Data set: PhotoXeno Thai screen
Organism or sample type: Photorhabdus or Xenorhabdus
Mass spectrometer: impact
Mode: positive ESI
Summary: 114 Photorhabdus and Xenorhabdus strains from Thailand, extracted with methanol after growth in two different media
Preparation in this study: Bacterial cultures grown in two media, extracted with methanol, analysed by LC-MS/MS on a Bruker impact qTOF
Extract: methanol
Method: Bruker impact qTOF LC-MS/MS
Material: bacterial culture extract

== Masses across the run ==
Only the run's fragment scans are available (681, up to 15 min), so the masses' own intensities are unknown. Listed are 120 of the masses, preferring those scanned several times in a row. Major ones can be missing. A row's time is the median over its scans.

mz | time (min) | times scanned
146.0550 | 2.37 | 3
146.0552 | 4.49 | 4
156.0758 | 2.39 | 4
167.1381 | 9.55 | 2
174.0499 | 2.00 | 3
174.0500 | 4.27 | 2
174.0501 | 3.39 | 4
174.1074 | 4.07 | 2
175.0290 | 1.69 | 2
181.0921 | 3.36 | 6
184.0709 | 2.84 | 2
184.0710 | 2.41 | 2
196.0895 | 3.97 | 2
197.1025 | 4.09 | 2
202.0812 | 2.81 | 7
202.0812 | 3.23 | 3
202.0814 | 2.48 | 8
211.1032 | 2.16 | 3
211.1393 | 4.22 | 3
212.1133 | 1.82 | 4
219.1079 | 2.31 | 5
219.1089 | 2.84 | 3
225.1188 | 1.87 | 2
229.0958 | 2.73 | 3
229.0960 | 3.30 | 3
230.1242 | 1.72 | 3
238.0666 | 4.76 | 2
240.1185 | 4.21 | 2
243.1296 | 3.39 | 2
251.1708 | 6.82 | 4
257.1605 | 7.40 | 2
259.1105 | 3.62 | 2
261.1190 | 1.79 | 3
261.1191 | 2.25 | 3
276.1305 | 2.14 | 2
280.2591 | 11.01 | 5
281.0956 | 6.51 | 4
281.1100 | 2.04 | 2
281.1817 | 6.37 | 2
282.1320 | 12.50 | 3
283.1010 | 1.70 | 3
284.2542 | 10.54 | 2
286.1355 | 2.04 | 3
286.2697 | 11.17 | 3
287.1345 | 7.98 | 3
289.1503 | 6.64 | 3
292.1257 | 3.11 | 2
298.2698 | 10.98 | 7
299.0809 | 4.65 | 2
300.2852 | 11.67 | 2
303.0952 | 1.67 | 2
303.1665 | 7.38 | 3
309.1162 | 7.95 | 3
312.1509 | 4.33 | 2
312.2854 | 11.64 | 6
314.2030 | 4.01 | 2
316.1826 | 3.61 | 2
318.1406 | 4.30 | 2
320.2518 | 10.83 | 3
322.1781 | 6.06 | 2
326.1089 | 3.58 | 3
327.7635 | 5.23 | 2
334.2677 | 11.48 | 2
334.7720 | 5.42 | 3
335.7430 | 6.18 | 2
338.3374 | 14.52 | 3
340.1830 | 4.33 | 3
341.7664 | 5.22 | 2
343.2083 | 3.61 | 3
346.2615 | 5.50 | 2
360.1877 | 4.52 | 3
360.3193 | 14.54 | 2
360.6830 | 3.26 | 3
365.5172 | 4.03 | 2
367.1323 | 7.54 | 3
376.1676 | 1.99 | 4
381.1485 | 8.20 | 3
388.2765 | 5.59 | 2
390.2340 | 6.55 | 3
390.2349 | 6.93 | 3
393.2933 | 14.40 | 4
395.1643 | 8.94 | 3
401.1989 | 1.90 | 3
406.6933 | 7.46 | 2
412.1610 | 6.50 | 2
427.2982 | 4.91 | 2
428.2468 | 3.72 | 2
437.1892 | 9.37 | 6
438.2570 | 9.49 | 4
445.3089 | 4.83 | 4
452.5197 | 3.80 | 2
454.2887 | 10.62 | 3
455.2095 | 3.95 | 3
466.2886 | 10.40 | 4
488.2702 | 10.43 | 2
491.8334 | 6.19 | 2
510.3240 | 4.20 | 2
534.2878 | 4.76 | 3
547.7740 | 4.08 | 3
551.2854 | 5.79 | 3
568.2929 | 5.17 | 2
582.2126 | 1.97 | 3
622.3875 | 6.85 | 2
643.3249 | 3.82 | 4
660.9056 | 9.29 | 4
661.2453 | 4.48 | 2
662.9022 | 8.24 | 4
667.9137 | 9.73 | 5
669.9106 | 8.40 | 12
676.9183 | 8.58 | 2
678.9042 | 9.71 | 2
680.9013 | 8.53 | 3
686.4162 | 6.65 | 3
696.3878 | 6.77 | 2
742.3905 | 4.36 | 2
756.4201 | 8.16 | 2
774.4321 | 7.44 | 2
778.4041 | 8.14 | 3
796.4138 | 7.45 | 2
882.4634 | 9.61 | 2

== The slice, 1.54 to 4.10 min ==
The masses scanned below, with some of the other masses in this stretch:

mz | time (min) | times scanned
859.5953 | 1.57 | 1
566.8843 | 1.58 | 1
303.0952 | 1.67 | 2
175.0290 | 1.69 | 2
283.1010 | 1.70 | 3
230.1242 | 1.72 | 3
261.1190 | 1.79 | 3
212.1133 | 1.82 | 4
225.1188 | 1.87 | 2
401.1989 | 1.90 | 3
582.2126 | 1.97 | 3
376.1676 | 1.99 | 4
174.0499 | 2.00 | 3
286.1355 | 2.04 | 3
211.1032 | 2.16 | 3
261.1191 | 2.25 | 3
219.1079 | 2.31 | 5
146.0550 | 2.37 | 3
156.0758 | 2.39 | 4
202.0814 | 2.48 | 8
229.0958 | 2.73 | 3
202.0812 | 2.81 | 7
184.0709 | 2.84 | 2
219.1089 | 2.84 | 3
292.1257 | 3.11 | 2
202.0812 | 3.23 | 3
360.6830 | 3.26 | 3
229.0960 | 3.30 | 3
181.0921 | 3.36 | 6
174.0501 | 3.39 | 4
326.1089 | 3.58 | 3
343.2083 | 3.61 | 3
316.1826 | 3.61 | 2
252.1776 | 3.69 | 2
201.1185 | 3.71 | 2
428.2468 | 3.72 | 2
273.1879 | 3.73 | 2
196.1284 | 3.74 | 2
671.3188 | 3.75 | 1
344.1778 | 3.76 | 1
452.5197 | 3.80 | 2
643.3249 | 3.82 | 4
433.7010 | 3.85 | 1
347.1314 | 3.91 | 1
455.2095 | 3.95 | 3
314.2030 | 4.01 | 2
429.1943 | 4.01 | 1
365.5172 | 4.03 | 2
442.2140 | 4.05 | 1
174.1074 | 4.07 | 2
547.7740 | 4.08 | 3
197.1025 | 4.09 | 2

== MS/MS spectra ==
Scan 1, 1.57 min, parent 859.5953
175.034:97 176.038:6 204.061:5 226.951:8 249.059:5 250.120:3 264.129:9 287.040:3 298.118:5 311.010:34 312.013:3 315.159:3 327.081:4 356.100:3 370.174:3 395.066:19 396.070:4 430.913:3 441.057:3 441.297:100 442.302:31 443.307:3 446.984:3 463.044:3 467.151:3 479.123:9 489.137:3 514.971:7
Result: Best ion formula, uncertain: C52H84NaO8+. A better scan would help confirm this.
Annotated peaks: 175.034 = C8H8NaO3+
Candidates for C26H42O4 [2M+Na]+, with the chance of each: Diisononyl phthalate, CC(C)CCCCCCOC(=O)c1ccccc1C(=O)OCCCCCCC(C)C 29%; Dinonyl phthalate, CCCCCCCCCOC(=O)c1ccccc1C(=O)OCCCCCCCCC 5%; bis(2-ethylheptyl) benzene-1,2-dicarboxylate, CCCCCC(CC)COC(=O)c1ccccc1C(=O)OCC(CC)CCCCC 4%; bis(2,6-dimethylheptyl) benzene-1,2-dicarboxylate, CC(C)CCCC(C)COC(=O)c1ccccc1C(=O)OCC(C)CCCC(C)C 4%; Di(2,6-dimethyl-4-heptyl) phthalate, CC(C)CC(CC(C)C)OC(=O)c1ccccc1C(=O)OC(CC(C)C)CC(C)C 3%; none of these 55%

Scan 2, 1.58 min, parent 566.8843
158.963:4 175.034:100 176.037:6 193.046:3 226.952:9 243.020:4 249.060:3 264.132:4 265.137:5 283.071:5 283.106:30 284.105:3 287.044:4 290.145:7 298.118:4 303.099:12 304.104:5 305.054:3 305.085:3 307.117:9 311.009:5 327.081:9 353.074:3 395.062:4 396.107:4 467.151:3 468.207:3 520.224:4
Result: Likely salt cluster ion. A better scan would help confirm this.

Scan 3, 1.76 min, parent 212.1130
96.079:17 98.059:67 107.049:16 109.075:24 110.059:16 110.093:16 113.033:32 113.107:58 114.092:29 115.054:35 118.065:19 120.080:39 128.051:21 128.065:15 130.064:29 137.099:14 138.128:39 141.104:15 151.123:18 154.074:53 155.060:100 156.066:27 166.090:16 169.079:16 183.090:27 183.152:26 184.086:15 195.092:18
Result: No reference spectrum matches. No confident formula. Low-mass fragments fit 113.107 C6H13N2+.

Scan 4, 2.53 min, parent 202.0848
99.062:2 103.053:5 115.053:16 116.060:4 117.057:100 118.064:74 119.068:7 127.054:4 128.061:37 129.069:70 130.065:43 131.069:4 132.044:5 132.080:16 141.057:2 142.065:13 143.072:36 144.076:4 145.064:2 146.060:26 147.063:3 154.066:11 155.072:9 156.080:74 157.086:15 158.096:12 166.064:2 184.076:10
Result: Likely formula C12H11NO2 ([M+H]+, ion C12H12NO2+). Likely class: Indoles and derivatives.
Annotated peaks: 103.053 = C8H7+; 115.053 = C9H7+; 118.064 = C8H8N+; 129.069 = C10H9+; 130.065 = C9H8N+; 132.044 = C8H6NO+; 132.080 = C9H10N+; 142.065 = C10H8N+; 146.060 = C9H8NO+; 154.066 = C11H8N+; 156.080 = C11H10N+; 158.096 = C11H12N+; 184.076 = C12H10NO+
Candidates for C12H11NO2 [M+H]+, with the chance of each: 3-(1H-indol-3-yl)-2-methylprop-2-enoic acid, CC(=Cc1c[nH]c2ccccc12)C(=O)O 18%; 3-methyl-4,9-dihydro-3H-pyrano[3,4-b]indol-1-one, CC1Cc2c([nH]c3ccccc23)C(=O)O1 4%; none of these 78%

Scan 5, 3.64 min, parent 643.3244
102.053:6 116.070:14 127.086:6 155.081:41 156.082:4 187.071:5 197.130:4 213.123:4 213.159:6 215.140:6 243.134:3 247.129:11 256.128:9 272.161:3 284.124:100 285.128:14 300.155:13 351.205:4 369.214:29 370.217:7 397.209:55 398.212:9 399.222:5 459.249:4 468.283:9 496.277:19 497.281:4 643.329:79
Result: Likely formula C28H46N6O11 ([M+H]+, ion C28H47N6O11+). Likely class: Polypeptides.
Annotated peaks: 102.053 = C4H8NO2+; 116.070 = C5H10NO2+; 127.086 = C6H11N2O+; 155.081 = C7H11N2O2+; 213.123 = C10H17N2O3+; 213.159 = C11H21N2O2+; 256.128 = C11H18N3O4+; 643.329 = precursor

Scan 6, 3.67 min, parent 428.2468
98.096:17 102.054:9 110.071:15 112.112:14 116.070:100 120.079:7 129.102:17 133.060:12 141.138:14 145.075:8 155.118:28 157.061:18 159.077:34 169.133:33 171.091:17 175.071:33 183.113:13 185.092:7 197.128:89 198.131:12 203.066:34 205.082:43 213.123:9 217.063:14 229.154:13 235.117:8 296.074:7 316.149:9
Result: Likely formula C19H33N5O6 ([M+H]+, ion C19H34N5O6+). A better scan would help confirm this.
Annotated peaks: 98.096 = C6H12N+; 102.054 = C4H8NO2+; 110.071 = C5H8N3+; 112.112 = C7H14N+; 116.070 = C5H10NO2+; 120.079 = C8H10N+; 129.102 = C6H13N2O+; 133.060 = C4H9N2O3+; 141.138 = C8H17N2+; 145.075 = C9H9N2+; 155.118 = C8H15N2O+; 157.061 = C6H9N2O3+; 159.077 = C6H11N2O3+; 169.133 = C9H17N2O+; 171.091 = C11H11N2+; 175.071 = C6H11N2O4+; 183.113 = C9H15N2O2+; 185.092 = C8H13N2O3+; 197.128 = C10H17N2O2+; 203.066 = C7H11N2O5+; 205.082 = C7H13N2O5+; 213.123 = C10H17N2O3+; 217.063 = C16H9O+; 229.154 = C11H21N2O3+

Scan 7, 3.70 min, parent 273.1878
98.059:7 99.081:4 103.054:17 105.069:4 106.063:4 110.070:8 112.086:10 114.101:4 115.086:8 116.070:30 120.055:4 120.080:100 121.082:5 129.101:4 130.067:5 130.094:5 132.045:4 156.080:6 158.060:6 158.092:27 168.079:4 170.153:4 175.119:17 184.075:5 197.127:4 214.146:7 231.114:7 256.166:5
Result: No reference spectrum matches. No confident formula.

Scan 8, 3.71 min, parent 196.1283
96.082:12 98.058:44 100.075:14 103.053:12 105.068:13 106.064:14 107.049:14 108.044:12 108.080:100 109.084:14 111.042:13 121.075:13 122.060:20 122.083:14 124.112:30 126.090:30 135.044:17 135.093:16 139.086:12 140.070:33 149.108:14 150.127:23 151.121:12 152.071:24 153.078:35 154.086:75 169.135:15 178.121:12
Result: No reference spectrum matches. No confident formula.

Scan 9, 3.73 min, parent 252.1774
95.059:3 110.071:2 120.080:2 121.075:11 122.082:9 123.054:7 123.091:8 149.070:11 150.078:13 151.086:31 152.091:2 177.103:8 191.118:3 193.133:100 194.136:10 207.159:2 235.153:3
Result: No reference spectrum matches. No confident formula.

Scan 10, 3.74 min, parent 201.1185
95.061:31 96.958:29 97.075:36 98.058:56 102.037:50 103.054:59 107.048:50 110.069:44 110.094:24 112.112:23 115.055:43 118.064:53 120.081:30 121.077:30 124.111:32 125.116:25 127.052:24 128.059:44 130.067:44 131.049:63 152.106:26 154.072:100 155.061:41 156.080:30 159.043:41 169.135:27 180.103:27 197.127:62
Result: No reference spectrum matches. No confident formula. Low-mass fragments fit 112.112 C7H14N+, 95.061 C5H7N2+.

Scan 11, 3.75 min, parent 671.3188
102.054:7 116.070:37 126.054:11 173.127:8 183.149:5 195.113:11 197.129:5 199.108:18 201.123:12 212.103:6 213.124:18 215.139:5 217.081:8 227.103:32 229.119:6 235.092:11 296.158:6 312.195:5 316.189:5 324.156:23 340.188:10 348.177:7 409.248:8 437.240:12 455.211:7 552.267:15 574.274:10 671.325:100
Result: Likely formula C29H46N6O12 ([M+H]+, ion C29H47N6O12+). Likely class: Polypeptides.
Annotated peaks: 102.054 = C4H8NO2+; 116.070 = C5H10NO2+; 126.054 = C6H8NO2+; 173.127 = C8H17N2O2+; 183.149 = C10H19N2O+; 195.113 = C10H15N2O2+; 197.129 = C10H17N2O2+; 201.123 = C9H17N2O3+; 312.195 = C20H26NO2+; 316.189 = C19H26NO3+; 574.274 = C24H40N5O11+; 671.325 = precursor

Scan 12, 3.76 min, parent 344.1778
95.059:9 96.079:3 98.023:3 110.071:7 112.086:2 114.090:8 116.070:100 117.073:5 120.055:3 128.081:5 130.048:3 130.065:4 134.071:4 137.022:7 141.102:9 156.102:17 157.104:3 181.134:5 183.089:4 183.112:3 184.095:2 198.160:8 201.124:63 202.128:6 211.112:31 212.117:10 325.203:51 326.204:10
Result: Likely formula C15H25N3O6 ([M+H]+, ion C15H26N3O6+). Likely class: Carboxylic acids and derivatives.
Annotated peaks: 95.059 = C5H7N2+; 110.071 = C5H8N3+; 114.090 = C6H12NO+; 116.070 = C5H10NO2+; 128.081 = C5H10N3O+; 134.071 = C7H8N3+; 137.022 = C7H5O3+; 141.102 = C7H13N2O+; 156.102 = C8H14NO2+; 181.134 = C10H17N2O+; 183.089 = C12H11N2+; 198.160 = C10H20N3O+; 201.124 = C9H17N2O3+
Candidates for C15H25N3O6 [M+H]+, with the chance of each: Asp-Ile-Pro, CCC(C)C(NC(=O)C(N)CC(=O)O)C(=O)N1CCCC1C(=O)O 28%; Asp-Leu-Pro, CC(C)CC(NC(=O)C(N)CC(=O)O)C(=O)N1CCCC1C(=O)O 5%; none of these 67%

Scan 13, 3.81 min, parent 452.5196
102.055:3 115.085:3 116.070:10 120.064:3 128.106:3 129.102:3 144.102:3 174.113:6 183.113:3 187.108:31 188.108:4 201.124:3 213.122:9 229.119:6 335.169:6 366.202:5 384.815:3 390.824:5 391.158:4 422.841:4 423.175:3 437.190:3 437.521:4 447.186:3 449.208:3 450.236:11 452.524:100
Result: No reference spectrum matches. No confident formula. Low-mass fragments fit 120.064 C4H10NO3+, 116.070 C5H10NO2+, 115.085 C5H11N2O+, 102.055 C4H8NO2+.

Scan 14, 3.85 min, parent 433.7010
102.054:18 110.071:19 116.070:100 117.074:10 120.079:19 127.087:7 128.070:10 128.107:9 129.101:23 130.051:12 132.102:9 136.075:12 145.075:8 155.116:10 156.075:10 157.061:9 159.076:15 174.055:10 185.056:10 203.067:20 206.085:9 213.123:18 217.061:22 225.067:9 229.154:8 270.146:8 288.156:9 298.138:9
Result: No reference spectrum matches. No confident formula. Low-mass fragments fit 116.070 C5H10NO2+, 102.054 C4H8NO2+.

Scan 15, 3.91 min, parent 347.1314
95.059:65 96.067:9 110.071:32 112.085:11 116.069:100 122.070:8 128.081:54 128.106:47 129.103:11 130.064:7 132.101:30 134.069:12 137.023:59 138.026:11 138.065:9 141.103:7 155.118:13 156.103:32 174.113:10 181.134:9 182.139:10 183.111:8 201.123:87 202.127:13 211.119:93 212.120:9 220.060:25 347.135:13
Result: Best ion formula, uncertain: C16H19N4O5+.
Annotated peaks: 95.059 = C5H7N2+; 110.071 = C5H8N3+; 112.085 = C5H10N3+; 116.069 = C5H10NO2+; 122.070 = C6H8N3+; 128.081 = C5H10N3O+; 128.106 = C7H14NO+; 130.064 = C9H8N+; 132.101 = C6H14NO2+; 134.069 = C7H8N3+; 137.023 = C7H5O3+; 138.065 = C6H8N3O+; 141.103 = C7H13N2O+; 155.118 = C8H15N2O+; 156.103 = C8H14NO2+; 183.111 = C9H15N2O2+; 211.119 = C9H15N4O2+; 220.060 = C11H10NO4+; 347.135 = precursor
Candidates for C16H18N4O5 [M+H]+, with the chance of each: OPV, CC1ON(CCc2cnc[nH]2)C(=O)C1NC(=O)c1cccc(O)c1O 32%; CC1OC(c2cccc(O)c2O)=NC1C(=O)N(O)CCc1c[nH]cn1 14%; none of these 54%

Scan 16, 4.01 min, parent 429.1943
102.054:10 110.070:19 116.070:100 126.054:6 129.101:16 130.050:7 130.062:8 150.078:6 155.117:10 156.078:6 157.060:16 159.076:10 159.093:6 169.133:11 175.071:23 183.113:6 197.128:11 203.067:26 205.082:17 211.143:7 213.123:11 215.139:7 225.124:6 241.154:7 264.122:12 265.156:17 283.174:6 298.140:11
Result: Best ion formula, uncertain: C18H29N4O8+. The call may need more than this one scan.
Annotated peaks: 102.054 = C4H8NO2+; 110.070 = C5H8N3+; 116.070 = C5H10NO2+; 126.054 = C6H8NO2+; 129.101 = C6H13N2O+; 130.050 = C5H8NO3+; 155.117 = C8H15N2O+; 156.078 = C11H10N+; 157.060 = C6H9N2O3+; 159.076 = C6H11N2O3+; 169.133 = C9H17N2O+; 175.071 = C6H11N2O4+; 183.113 = C9H15N2O2+; 197.128 = C10H17N2O2+; 205.082 = C7H13N2O5+; 211.143 = C11H19N2O2+; 213.123 = C10H17N2O3+; 215.139 = C10H19N2O3+; 241.154 = C12H21N2O3+; 264.122 = C14H18NO4+; 298.140 = C13H20N3O5+

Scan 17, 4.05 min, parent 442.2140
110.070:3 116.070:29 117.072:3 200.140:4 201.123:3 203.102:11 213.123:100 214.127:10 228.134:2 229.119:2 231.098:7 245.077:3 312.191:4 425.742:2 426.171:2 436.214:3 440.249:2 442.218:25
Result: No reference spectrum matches. Tentative formulas, best first: C24H32N3O3S+ 0.18. Low-mass fragments fit 116.070 C5H10NO2+.

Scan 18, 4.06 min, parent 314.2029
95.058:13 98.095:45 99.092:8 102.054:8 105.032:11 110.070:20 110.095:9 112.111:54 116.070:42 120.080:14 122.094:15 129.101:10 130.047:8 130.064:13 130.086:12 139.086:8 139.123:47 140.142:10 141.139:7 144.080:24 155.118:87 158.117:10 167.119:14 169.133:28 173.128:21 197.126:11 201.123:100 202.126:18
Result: Ion formula C15H28N3O4+; adduct and structure open. Likely class: Carboxylic acids and derivatives. A better scan would help confirm this.
Annotated peaks: 95.058 = C5H7N2+; 98.095 = C6H12N+; 99.092 = C5H11N2+; 102.054 = C4H8NO2+; 105.032 = C7H5O+; 110.070 = C5H8N3+; 110.095 = C7H12N+; 112.111 = C7H14N+; 116.070 = C5H10NO2+; 120.080 = C8H10N+; 122.094 = C8H12N+; 129.101 = C6H13N2O+; 130.047 = C5H8NO3+; 130.064 = C9H8N+; 130.086 = C6H12NO2+; 139.086 = C7H11N2O+; 139.123 = C8H15N2+; 140.142 = C9H18N+; 141.139 = C8H17N2+; 144.080 = C10H10N+; 155.118 = C8H15N2O+; 158.117 = C8H16NO2+; 167.119 = C9H15N2O+; 169.133 = C9H17N2O+; 173.128 = C8H17N2O2+; 197.126 = C10H17N2O2+; 201.123 = C9H17N2O3+

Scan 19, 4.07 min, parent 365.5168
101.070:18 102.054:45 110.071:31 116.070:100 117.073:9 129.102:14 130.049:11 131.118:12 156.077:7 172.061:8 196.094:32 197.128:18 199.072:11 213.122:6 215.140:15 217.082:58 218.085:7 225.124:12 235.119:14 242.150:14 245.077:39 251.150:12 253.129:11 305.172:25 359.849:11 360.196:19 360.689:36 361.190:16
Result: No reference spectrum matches. No confident formula. Low-mass fragments fit 116.070 C5H10NO2+, 102.054 C4H8NO2+, 101.070 C4H9N2O+.

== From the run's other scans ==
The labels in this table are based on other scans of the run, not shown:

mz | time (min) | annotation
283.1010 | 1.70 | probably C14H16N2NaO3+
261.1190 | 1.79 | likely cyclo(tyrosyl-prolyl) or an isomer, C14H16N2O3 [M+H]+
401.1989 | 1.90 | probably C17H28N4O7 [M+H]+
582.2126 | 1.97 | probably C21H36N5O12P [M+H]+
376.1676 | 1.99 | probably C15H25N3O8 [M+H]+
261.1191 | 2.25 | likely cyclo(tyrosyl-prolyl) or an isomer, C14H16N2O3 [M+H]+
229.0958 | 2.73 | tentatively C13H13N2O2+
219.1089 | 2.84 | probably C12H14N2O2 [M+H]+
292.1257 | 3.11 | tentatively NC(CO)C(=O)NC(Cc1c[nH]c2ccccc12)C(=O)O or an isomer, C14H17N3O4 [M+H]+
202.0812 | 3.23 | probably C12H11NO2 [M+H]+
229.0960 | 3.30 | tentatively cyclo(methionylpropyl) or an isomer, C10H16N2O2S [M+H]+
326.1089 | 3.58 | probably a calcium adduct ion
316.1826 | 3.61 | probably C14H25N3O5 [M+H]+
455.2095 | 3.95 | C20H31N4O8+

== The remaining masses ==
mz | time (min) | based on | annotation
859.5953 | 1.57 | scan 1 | tentatively C52H84NaO8+
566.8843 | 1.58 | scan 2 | probably a salt cluster ion
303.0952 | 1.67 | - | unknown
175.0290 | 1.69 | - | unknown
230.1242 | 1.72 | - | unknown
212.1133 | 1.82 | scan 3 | unknown
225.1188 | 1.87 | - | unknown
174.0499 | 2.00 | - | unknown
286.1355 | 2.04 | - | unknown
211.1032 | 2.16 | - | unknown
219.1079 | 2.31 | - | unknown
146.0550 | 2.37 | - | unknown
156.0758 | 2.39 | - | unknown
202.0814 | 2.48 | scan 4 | probably C12H11NO2 [M+H]+
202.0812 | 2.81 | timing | probably [M+H-NH3]+ of the molecule that gives 219.1089 (C12H14N2O2)
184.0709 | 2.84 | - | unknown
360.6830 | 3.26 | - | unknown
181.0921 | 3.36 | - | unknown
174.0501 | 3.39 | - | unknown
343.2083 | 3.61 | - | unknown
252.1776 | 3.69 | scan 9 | unknown
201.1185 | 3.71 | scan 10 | unknown
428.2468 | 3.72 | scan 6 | probably C19H33N5O6 [M+H]+
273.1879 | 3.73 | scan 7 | unknown
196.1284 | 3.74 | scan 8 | unknown
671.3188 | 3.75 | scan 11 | probably C29H46N6O12 [M+H]+
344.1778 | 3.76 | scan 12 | probably C15H25N3O6 [M+H]+
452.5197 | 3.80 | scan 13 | unknown
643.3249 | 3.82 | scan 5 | probably C28H46N6O11 [M+H]+
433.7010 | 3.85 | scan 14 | unknown
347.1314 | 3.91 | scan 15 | tentatively C16H19N4O5+
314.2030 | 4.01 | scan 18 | probably C15H28N3O4+
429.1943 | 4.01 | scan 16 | tentatively C18H29N4O8+
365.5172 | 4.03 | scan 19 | unknown
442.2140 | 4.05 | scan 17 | unknown
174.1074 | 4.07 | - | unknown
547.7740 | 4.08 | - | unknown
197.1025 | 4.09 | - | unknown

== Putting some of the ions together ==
- At 2.84 min, 2 masses probably come from one molecule, C12H14N2O2: 219.1089 [M+H]+ and 202.0812 [M+H-NH3]+.